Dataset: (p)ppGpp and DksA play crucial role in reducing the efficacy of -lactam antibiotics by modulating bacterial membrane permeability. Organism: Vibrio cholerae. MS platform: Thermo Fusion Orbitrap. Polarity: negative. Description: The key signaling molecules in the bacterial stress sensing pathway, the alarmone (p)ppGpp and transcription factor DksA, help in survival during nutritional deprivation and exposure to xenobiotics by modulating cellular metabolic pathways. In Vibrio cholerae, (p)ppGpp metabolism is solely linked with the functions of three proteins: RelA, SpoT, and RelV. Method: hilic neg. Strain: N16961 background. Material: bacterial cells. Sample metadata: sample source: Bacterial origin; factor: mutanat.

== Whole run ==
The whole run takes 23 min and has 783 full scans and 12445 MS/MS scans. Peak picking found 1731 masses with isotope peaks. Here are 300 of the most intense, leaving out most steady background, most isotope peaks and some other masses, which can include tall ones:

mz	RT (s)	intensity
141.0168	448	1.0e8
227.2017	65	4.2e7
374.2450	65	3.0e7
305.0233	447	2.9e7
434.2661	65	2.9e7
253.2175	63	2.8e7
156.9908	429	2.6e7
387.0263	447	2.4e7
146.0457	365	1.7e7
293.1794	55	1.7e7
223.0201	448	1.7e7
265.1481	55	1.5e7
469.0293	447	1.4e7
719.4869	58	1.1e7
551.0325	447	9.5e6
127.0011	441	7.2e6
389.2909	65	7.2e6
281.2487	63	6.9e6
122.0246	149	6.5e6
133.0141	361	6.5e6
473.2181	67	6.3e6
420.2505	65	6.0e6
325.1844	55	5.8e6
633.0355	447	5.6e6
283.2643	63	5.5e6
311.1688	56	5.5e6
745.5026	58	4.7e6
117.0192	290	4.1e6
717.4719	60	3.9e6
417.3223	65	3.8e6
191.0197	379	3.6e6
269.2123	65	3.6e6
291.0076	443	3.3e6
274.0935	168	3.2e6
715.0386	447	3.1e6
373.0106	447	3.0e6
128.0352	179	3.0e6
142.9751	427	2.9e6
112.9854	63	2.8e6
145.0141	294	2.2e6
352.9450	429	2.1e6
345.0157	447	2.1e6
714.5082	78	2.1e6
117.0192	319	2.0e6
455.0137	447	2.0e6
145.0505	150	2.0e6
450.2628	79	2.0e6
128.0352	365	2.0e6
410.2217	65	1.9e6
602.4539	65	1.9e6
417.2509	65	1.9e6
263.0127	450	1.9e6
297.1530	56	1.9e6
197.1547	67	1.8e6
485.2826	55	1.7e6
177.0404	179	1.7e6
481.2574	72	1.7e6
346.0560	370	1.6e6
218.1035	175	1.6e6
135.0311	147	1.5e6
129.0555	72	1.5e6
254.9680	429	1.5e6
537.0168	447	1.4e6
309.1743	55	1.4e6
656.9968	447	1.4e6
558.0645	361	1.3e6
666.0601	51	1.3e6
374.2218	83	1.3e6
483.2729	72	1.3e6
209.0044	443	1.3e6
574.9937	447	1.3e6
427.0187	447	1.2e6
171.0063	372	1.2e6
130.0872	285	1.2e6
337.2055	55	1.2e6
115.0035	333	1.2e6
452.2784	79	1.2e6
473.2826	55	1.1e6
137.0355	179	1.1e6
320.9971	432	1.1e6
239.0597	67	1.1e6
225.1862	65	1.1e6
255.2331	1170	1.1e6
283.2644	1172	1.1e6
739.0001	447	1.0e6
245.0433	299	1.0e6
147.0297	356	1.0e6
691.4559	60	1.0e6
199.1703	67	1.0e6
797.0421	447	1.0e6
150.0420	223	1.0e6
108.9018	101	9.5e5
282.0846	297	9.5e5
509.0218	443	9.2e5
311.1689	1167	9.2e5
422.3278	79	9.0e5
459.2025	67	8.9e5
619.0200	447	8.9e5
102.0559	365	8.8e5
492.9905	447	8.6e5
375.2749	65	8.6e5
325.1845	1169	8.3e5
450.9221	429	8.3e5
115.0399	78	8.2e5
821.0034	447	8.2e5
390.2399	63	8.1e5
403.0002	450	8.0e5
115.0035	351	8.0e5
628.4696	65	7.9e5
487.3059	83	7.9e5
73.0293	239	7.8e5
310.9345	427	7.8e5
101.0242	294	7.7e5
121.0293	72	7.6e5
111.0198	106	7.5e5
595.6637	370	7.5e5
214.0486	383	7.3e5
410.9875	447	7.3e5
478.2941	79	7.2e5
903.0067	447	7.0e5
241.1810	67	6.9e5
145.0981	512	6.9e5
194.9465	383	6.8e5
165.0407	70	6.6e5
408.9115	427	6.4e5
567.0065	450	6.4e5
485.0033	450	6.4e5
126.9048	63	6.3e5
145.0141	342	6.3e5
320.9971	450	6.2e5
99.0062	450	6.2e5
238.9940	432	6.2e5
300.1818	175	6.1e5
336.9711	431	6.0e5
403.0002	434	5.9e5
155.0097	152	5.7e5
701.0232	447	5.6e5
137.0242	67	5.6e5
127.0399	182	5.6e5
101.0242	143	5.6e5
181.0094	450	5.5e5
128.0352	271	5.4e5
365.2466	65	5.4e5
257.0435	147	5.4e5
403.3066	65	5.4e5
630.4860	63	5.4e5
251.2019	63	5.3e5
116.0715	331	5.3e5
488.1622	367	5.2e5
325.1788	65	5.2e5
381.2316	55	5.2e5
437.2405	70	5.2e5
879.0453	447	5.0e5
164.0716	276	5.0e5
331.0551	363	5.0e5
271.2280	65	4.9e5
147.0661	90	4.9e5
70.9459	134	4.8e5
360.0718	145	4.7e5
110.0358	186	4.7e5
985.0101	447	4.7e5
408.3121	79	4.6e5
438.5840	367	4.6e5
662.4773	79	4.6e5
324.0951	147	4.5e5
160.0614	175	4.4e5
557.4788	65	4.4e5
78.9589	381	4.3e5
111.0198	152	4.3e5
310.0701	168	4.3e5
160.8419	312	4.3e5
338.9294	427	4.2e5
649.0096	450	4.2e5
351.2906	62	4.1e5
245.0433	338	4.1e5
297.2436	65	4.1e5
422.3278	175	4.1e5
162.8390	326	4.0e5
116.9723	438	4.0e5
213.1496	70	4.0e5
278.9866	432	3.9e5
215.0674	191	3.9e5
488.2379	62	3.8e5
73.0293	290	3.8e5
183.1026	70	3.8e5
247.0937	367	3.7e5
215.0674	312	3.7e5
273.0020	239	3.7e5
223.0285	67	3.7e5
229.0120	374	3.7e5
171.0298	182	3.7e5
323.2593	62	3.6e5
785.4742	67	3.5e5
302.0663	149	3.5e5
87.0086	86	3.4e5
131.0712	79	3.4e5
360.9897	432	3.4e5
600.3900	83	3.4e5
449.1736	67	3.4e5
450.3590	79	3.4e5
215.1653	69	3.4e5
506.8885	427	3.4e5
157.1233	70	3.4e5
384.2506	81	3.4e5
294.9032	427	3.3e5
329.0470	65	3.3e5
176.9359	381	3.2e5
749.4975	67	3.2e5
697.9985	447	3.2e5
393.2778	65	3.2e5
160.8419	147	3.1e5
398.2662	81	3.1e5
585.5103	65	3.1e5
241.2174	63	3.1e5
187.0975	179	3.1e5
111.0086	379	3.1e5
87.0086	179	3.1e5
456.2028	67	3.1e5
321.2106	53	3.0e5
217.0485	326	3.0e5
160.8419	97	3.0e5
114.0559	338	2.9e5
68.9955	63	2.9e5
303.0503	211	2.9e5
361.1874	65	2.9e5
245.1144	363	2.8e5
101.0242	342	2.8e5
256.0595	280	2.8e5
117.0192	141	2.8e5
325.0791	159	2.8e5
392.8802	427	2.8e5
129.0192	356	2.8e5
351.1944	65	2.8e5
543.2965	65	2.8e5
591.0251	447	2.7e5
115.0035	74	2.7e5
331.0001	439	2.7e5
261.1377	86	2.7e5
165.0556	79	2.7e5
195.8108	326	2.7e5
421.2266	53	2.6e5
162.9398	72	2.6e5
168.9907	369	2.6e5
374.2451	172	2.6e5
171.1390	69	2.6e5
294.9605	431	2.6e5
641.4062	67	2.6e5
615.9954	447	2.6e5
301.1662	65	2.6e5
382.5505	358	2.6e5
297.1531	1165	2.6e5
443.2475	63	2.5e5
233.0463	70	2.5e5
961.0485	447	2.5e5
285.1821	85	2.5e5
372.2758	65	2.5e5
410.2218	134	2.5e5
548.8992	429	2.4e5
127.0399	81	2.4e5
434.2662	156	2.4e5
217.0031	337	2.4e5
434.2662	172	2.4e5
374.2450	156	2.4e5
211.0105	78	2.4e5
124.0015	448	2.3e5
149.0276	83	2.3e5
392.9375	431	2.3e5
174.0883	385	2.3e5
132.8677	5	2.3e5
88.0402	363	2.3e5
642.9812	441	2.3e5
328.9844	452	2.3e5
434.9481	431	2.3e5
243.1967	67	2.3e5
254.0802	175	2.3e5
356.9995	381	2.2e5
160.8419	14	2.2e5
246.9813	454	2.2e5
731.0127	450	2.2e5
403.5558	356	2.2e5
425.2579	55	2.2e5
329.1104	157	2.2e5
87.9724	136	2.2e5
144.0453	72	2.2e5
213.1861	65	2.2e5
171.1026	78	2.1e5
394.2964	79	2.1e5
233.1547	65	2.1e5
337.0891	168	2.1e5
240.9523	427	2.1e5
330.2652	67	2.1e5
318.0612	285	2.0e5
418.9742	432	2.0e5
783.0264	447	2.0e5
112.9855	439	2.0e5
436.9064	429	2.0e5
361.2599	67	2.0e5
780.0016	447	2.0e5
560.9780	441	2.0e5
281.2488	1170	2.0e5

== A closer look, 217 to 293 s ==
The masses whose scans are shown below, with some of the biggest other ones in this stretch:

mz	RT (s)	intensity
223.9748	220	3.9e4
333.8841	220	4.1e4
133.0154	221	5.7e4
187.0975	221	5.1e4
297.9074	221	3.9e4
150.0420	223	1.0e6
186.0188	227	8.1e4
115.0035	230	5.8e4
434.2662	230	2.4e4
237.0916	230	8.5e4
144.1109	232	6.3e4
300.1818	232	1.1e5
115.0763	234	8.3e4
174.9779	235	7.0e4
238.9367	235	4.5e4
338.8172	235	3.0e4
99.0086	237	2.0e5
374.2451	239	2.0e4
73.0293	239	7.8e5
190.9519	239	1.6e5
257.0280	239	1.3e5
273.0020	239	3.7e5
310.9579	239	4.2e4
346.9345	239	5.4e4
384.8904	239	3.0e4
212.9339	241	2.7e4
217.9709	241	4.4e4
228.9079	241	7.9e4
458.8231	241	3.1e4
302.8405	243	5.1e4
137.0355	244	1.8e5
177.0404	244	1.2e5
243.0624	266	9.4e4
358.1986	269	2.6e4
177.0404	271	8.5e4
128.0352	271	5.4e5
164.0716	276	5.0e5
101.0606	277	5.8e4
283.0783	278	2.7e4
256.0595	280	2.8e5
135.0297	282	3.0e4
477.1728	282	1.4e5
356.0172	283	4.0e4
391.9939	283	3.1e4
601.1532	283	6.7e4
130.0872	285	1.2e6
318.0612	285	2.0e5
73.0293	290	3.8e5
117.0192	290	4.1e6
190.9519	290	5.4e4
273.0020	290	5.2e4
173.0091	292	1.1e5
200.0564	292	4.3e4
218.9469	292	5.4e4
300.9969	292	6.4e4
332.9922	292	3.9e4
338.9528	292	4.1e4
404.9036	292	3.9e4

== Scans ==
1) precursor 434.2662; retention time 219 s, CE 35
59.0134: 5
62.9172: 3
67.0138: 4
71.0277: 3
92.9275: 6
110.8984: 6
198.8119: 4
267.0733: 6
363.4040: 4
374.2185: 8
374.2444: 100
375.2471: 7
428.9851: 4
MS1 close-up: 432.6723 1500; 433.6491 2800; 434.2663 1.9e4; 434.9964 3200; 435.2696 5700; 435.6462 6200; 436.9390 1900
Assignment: Mass differences fit C2H4O2 to 374.2444. Candidate ion formulas, none certain: C23H36N3O5-, score 0.25.

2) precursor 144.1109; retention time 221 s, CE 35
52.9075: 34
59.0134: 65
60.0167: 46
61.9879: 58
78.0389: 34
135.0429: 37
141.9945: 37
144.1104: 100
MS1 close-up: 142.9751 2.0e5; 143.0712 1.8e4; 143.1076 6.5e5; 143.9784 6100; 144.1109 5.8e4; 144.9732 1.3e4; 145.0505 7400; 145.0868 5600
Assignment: The ion is C8H15O2-. What was isolated is the M+1 isotope of that ion.

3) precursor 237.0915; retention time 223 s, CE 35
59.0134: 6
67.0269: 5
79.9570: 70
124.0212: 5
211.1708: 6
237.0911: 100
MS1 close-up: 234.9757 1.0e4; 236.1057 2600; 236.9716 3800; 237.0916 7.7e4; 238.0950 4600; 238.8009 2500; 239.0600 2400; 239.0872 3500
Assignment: C8H17N2O4S-; most likely C8H18N2O4S as [M-H]-. No structure assigned. Confidence 0.89.
Chance of each structure for C8H18N2O4S [M-H]-:
4-(2-Hydroxyethyl)-1-piperazineethanesulfonic acid, O=S(=O)(O)CCN1CCN(CCO)CC1: 26%
Valiltramiprosate, CC(C)C(N)C(=O)NCCCS(=O)(=O)O: 5%
none of these: 69%
Fragment ions:
m/z 59.0134 C2H3O2- (loss of C6H14N2O2S)
m/z 237.0911 C8H17N2O4S- precursor

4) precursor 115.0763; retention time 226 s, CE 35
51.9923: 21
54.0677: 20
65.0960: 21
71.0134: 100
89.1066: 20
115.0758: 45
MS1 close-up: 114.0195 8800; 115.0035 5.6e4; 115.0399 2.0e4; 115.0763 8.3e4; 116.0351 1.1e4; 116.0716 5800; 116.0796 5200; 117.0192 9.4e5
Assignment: Ion formula probably C6H11O2-. A better scan would help confirm this. Confidence 0.85.
Fragment ions:
m/z 71.0134 C3H3O2- (loss of C3H8)
m/z 115.0758 C6H11O2- precursor

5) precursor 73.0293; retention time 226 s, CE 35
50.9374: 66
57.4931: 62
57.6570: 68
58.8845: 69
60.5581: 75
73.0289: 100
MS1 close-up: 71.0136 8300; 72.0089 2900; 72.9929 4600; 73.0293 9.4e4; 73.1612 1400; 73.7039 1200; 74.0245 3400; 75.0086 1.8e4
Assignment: The ion is C3H5O2-. May be an in-source fragment. Much of the strong signal is not assigned to this ion.

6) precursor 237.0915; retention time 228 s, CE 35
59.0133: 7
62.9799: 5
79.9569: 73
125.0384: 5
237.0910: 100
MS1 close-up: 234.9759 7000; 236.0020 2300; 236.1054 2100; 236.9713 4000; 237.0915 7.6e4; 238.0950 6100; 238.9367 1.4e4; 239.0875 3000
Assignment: C8H17N2O4S-; most likely C8H18N2O4S as [M-H]-. No structure assigned. Confidence 0.97.
Chance of each structure for C8H18N2O4S [M-H]-:
4-(2-Hydroxyethyl)-1-piperazineethanesulfonic acid, O=S(=O)(O)CCN1CCN(CCO)CC1: 26%
Valiltramiprosate, CC(C)C(N)C(=O)NCCCS(=O)(=O)O: 4%
none of these: 70%
Fragment ions:
m/z 59.0133 C2H3O2- (loss of C6H14N2O2S)
m/z 125.0384 C2H9N2O2S- (loss of C6H8O2)
m/z 237.0910 C8H17N2O4S- precursor

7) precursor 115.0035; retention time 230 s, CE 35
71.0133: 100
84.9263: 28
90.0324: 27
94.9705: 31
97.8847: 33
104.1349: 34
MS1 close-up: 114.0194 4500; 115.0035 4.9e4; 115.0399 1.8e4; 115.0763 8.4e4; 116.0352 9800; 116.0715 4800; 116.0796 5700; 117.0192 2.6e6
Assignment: Ion formula probably C4H3O4-. Much of the strong signal is not assigned to this ion. The spectrum may be mixed.

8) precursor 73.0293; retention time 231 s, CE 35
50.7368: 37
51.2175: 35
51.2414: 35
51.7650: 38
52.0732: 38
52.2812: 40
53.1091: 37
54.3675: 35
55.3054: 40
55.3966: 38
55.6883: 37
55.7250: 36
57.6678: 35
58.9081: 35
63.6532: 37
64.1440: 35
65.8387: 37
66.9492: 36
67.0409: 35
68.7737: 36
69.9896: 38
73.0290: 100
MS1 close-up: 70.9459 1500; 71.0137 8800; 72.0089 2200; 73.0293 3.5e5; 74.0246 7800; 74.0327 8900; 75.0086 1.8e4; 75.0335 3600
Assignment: The ion is C3H5O2-. May be an in-source fragment. Much of the strong signal is not assigned to this ion.

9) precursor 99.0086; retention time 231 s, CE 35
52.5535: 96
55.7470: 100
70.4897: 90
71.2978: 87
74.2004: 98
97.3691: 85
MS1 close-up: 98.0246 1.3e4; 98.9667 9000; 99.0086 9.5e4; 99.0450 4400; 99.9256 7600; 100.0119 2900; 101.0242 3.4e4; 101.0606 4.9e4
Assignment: Ion formula probably C4H3O3-. Another ion of the same compound would help confirm this. Much of the strong signal is not assigned to this ion.

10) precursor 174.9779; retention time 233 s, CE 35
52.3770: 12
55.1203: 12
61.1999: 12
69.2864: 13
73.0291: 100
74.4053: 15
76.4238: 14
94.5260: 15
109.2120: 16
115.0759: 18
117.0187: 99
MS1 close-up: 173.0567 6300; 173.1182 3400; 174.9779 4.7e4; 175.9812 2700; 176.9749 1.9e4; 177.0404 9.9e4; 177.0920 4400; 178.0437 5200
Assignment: The ion is C3H5NaO5P-. Another ion of the same compound would help confirm this. Much of the strong signal is not assigned to this ion.

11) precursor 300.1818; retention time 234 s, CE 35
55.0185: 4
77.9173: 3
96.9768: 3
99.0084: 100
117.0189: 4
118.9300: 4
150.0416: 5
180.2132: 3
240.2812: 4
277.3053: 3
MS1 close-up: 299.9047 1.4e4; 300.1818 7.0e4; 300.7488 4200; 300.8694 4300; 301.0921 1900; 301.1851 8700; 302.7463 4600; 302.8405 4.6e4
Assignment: C15H26NO5-; most likely C15H27NO5 as [M-H]-. No structure assigned. Confidence 0.95.
Fragment ions:
m/z 55.0185 C3H3O-
m/z 99.0084 C4H3O3-
m/z 117.0189 C4H5O4- (loss of C11H21NO)

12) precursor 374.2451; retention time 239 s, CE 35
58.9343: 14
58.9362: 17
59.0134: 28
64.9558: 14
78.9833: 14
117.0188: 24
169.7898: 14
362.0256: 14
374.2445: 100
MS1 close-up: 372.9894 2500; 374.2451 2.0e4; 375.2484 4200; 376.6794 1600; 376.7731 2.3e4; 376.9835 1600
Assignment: Ion formula probably C21H32N3O3-. Another ion of the same compound would help confirm this.

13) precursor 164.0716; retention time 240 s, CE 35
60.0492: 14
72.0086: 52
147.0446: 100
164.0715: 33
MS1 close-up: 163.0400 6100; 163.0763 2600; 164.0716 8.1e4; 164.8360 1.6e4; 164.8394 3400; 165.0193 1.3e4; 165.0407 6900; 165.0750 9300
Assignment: C9H10NO2-; most likely C9H11NO2 as [M-H]-. No structure assigned. Confidence 0.94.
Chance of each structure for C9H11NO2 [M-H]-:
Phenylalanine, NC(Cc1ccccc1)C(=O)O: 26%
none of these: 74%
Fragment ions:
m/z 72.0086 C2H2NO2- (loss of C7H8)
m/z 147.0446 C9H7O2- (loss of NH3)
m/z 164.0715 C9H10NO2- precursor

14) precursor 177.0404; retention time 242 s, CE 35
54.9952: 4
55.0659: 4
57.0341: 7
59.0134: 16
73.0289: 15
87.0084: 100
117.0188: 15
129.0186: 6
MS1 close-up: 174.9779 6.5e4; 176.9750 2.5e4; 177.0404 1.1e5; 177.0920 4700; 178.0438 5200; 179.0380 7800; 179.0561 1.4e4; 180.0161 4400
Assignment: [M-H]- of 2-keto-3-deoxy-d-gluconic acid (C6H10O6); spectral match. O=C(O)C(=O)CC(O)C(O)CO Stereochemistry is not determined. Compound class: Organic acids and derivatives > Keto acids and derivatives.
Fragment ions:
m/z 57.0341 C3H5O- (loss of C3H4O5)
m/z 59.0134 C2H3O2- acetate or sugar cross-ring ion
m/z 73.0289 C3H5O2- (loss of C3H4O4)
m/z 87.0084 C3H3O3- (loss of C3H6O3)
m/z 129.0186 C5H5O4- (loss of CH4O2)

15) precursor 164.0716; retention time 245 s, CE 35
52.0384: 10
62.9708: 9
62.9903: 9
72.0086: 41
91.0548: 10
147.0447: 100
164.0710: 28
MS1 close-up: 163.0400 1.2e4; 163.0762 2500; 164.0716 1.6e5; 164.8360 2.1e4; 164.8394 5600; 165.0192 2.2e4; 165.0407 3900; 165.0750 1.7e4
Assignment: [M-H]- of C9H11NO2: Phenylalanine, NC(Cc1ccccc1)C(=O)O. Confidence 0.96. Class: Carboxylic acids and derivatives.
Chance of each structure for C9H11NO2 [M-H]-:
Phenylalanine, NC(Cc1ccccc1)C(=O)O: 96%
none of these: 4%
Fragment ions:
m/z 72.0086 C2H2NO2- (loss of C7H8)
m/z 91.0548 C7H7- (piece *Cc1ccccc1)
m/z 147.0447 C9H7O2- (loss of NH3)
m/z 164.0710 C9H10NO2- precursor

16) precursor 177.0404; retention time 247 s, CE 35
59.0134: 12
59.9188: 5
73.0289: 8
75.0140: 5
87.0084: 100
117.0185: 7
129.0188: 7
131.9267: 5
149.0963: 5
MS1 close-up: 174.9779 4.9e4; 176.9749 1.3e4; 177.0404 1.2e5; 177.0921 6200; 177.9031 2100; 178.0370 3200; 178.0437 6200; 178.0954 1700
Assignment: C6H9O6-; most likely C6H10O6 as [M-H]-. No structure assigned. Confidence 0.97.
Fragment ions:
m/z 59.0134 C2H3O2- (loss of C4H6O4)
m/z 73.0289 C3H5O2- (loss of C3H4O4)
m/z 87.0084 C3H3O3- (loss of C3H6O3)
m/z 117.0185 C4H5O4- (loss of C2H4O2)
m/z 129.0188 C5H5O4- (loss of CH4O2)

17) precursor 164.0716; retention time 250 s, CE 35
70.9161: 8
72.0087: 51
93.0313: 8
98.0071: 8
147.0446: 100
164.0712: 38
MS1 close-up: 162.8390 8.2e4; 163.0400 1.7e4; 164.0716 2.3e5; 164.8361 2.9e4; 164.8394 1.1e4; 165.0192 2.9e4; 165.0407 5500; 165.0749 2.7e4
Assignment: C9H10NO2-; most likely C9H11NO2 as [M-H]-. No structure assigned. Confidence 0.97.
Chance of each structure for C9H11NO2 [M-H]-:
Phenylalanine, NC(Cc1ccccc1)C(=O)O: 26%
none of these: 74%
Fragment ions:
m/z 72.0087 C2H2NO2- (loss of C7H8)
m/z 147.0446 C9H7O2- (loss of NH3)
m/z 164.0712 C9H10NO2- precursor

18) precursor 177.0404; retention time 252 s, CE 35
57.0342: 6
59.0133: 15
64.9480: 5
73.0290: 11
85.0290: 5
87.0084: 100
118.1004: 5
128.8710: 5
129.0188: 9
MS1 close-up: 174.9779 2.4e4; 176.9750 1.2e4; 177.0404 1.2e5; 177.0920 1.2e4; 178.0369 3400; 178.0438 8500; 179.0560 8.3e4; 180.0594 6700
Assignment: Level 2: 2-keto-3-deoxy-d-gluconic acid | C6H10O6 | [M-H]- | O=C(O)C(=O)CC(O)C(O)CO. (Organic acids and derivatives > Keto acids and derivatives).
Fragment ions:
m/z 57.0342 C3H5O- (loss of C3H4O5)
m/z 59.0133 C2H3O2- acetate or sugar cross-ring ion
m/z 73.0290 C3H5O2- (loss of C3H4O4)
m/z 85.0290 C4H5O2- (loss of C2H4O4)
m/z 87.0084 C3H3O3- (loss of C3H6O3)
m/z 129.0188 C5H5O4- (loss of CH4O2)

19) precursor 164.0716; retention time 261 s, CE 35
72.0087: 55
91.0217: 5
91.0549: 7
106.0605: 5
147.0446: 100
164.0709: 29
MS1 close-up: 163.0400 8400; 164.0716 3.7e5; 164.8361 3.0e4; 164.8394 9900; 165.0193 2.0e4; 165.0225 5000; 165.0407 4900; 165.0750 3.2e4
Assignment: [M-H]- of C9H11NO2: Phenylalanine, NC(Cc1ccccc1)C(=O)O. Confidence 0.97. Class: Carboxylic acids and derivatives.
Chance of each structure for C9H11NO2 [M-H]-:
Phenylalanine, NC(Cc1ccccc1)C(=O)O: 97%
none of these: 3%
Fragment ions:
m/z 72.0087 C2H2NO2- (loss of C7H8)
m/z 91.0549 C7H7- (piece *Cc1ccccc1)
m/z 147.0446 C9H7O2- (loss of NH3)
m/z 164.0709 C9H10NO2- precursor

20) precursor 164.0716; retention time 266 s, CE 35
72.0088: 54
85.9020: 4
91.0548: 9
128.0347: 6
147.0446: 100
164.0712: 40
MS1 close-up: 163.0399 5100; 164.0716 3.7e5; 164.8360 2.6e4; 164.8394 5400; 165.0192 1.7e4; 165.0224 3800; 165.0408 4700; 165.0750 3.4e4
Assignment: [M-H]- of C9H11NO2: Phenylalanine, NC(Cc1ccccc1)C(=O)O. Confidence 0.97. Class: Carboxylic acids and derivatives.
Chance of each structure for C9H11NO2 [M-H]-:
Phenylalanine, NC(Cc1ccccc1)C(=O)O: 97%
none of these: 3%
Fragment ions:
m/z 72.0088 C2H2NO2- (loss of C7H8)
m/z 91.0548 C7H7- (piece *Cc1ccccc1)
m/z 147.0446 C9H7O2- (loss of NH3)
m/z 164.0712 C9H10NO2- precursor

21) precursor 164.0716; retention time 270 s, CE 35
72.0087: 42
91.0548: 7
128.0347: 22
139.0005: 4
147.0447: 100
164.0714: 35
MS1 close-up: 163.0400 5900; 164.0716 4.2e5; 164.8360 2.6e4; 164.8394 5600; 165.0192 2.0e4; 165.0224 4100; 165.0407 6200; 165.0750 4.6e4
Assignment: [M-H]- of C9H11NO2: Phenylalanine, NC(Cc1ccccc1)C(=O)O. Confidence 0.96. Class: Carboxylic acids and derivatives.
Chance of each structure for C9H11NO2 [M-H]-:
Phenylalanine, NC(Cc1ccccc1)C(=O)O: 96%
none of these: 4%
Fragment ions:
m/z 72.0087 C2H2NO2- (loss of C7H8)
m/z 91.0548 C7H7- (piece *Cc1ccccc1)
m/z 147.0447 C9H7O2- (loss of NH3)
m/z 164.0714 C9H10NO2- precursor

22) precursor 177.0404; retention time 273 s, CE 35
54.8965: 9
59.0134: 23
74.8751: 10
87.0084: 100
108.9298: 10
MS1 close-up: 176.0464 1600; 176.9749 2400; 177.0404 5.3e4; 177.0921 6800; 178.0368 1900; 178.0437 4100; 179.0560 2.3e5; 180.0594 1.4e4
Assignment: The ion is C6H9O6-. Confidence 1.00.
Fragment ions:
m/z 59.0134 C2H3O2- (loss of C4H6O4)
m/z 87.0084 C3H3O3- (loss of C3H6O3)

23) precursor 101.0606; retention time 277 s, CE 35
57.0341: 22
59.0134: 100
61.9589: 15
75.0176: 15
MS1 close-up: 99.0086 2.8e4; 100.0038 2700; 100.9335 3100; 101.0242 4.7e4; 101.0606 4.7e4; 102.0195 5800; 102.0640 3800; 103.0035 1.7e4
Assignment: The ion is C5H9O2-. Confidence 0.98.
Fragment ions:
m/z 57.0341 C3H5O- (loss of C2H4O)
m/z 59.0134 C2H3O2- (loss of C3H6)

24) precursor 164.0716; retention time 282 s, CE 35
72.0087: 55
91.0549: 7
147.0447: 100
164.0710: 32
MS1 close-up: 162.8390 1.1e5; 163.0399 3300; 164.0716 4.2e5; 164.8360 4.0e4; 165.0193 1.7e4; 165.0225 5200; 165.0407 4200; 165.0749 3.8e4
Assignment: [M-H]- of C9H11NO2: Phenylalanine, NC(Cc1ccccc1)C(=O)O. Confidence 0.97. Class: Carboxylic acids and derivatives.
Chance of each structure for C9H11NO2 [M-H]-:
Phenylalanine, NC(Cc1ccccc1)C(=O)O: 97%
none of these: 3%
Fragment ions:
m/z 72.0087 C2H2NO2- (loss of C7H8)
m/z 91.0549 C7H7- (piece *Cc1ccccc1)
m/z 147.0447 C9H7O2- (loss of NH3)
m/z 164.0710 C9H10NO2- precursor

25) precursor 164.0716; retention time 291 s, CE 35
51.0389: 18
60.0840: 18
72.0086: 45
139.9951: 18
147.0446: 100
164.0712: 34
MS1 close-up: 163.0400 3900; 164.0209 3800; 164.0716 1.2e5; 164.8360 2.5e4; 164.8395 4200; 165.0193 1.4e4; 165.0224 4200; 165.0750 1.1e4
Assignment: C9H10NO2-; most likely C9H11NO2 as [M-H]-. No structure assigned. Confidence 0.98.
Chance of each structure for C9H11NO2 [M-H]-:
Phenylalanine, NC(Cc1ccccc1)C(=O)O: 32%
none of these: 68%
Fragment ions:
m/z 72.0086 C2H2NO2- (loss of C7H8)
m/z 147.0446 C9H7O2- (loss of NH3)
m/z 164.0712 C9H10NO2- precursor

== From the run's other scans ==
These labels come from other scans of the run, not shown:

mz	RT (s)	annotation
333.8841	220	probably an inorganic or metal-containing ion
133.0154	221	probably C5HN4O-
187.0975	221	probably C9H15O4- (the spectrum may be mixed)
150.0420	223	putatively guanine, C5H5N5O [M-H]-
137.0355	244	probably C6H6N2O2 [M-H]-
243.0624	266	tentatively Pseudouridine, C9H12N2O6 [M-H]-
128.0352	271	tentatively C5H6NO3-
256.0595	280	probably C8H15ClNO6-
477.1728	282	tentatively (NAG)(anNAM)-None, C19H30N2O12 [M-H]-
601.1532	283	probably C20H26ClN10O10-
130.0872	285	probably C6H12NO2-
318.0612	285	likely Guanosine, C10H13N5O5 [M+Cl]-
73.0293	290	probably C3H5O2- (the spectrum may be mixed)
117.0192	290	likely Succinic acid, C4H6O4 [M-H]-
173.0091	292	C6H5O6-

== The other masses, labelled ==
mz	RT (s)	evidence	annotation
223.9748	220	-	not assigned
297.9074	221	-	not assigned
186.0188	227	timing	probably [M+Cl]- of the molecule that gives 150.0420 (putatively guanine)
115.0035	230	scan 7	tentatively C4H3O4- (the spectrum may be mixed)
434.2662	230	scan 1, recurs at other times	not assigned (perhaps background, or a peak's tail)
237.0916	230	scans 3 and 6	probably C8H18N2O4S [M-H]-
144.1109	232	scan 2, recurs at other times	perhaps an isotope peak of C8H15O2- (perhaps background, or a peak's tail)
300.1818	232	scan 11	probably C15H27NO5 [M-H]-
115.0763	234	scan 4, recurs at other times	tentatively C6H11O2- (perhaps background, or a peak's tail)
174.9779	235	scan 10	probably C3H5NaO5P- (the spectrum may be mixed)
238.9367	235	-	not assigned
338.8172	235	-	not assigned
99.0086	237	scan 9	tentatively C4H3O3- (the spectrum may be mixed)
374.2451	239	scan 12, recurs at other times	tentatively C21H32N3O3- (perhaps background, or a peak's tail)
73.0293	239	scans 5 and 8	probably C3H5O2- (the spectrum may be mixed)
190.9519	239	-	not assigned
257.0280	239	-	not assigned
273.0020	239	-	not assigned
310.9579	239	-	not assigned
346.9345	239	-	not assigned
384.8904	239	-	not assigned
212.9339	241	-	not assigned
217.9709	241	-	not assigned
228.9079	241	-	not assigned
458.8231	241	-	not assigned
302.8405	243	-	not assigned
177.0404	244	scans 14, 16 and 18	putatively 2-keto-3-deoxy-d-gluconic acid, C6H10O6 [M-H]-
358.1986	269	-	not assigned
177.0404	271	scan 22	C6H9O6-
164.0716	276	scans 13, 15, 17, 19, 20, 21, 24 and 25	Phenylalanine, C9H11NO2 [M-H]-
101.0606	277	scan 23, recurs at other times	C5H9O2- (perhaps background, or a peak's tail)
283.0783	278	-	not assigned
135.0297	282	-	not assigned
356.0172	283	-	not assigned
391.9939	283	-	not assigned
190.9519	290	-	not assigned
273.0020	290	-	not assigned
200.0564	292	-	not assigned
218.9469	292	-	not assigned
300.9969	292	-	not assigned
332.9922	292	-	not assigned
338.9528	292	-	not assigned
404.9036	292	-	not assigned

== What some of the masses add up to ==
- At 223 s, 2 masses probably come from one molecule, putatively guanine (C5H5N5O): 150.0420 [M-H]- and 186.0188 [M+Cl]-.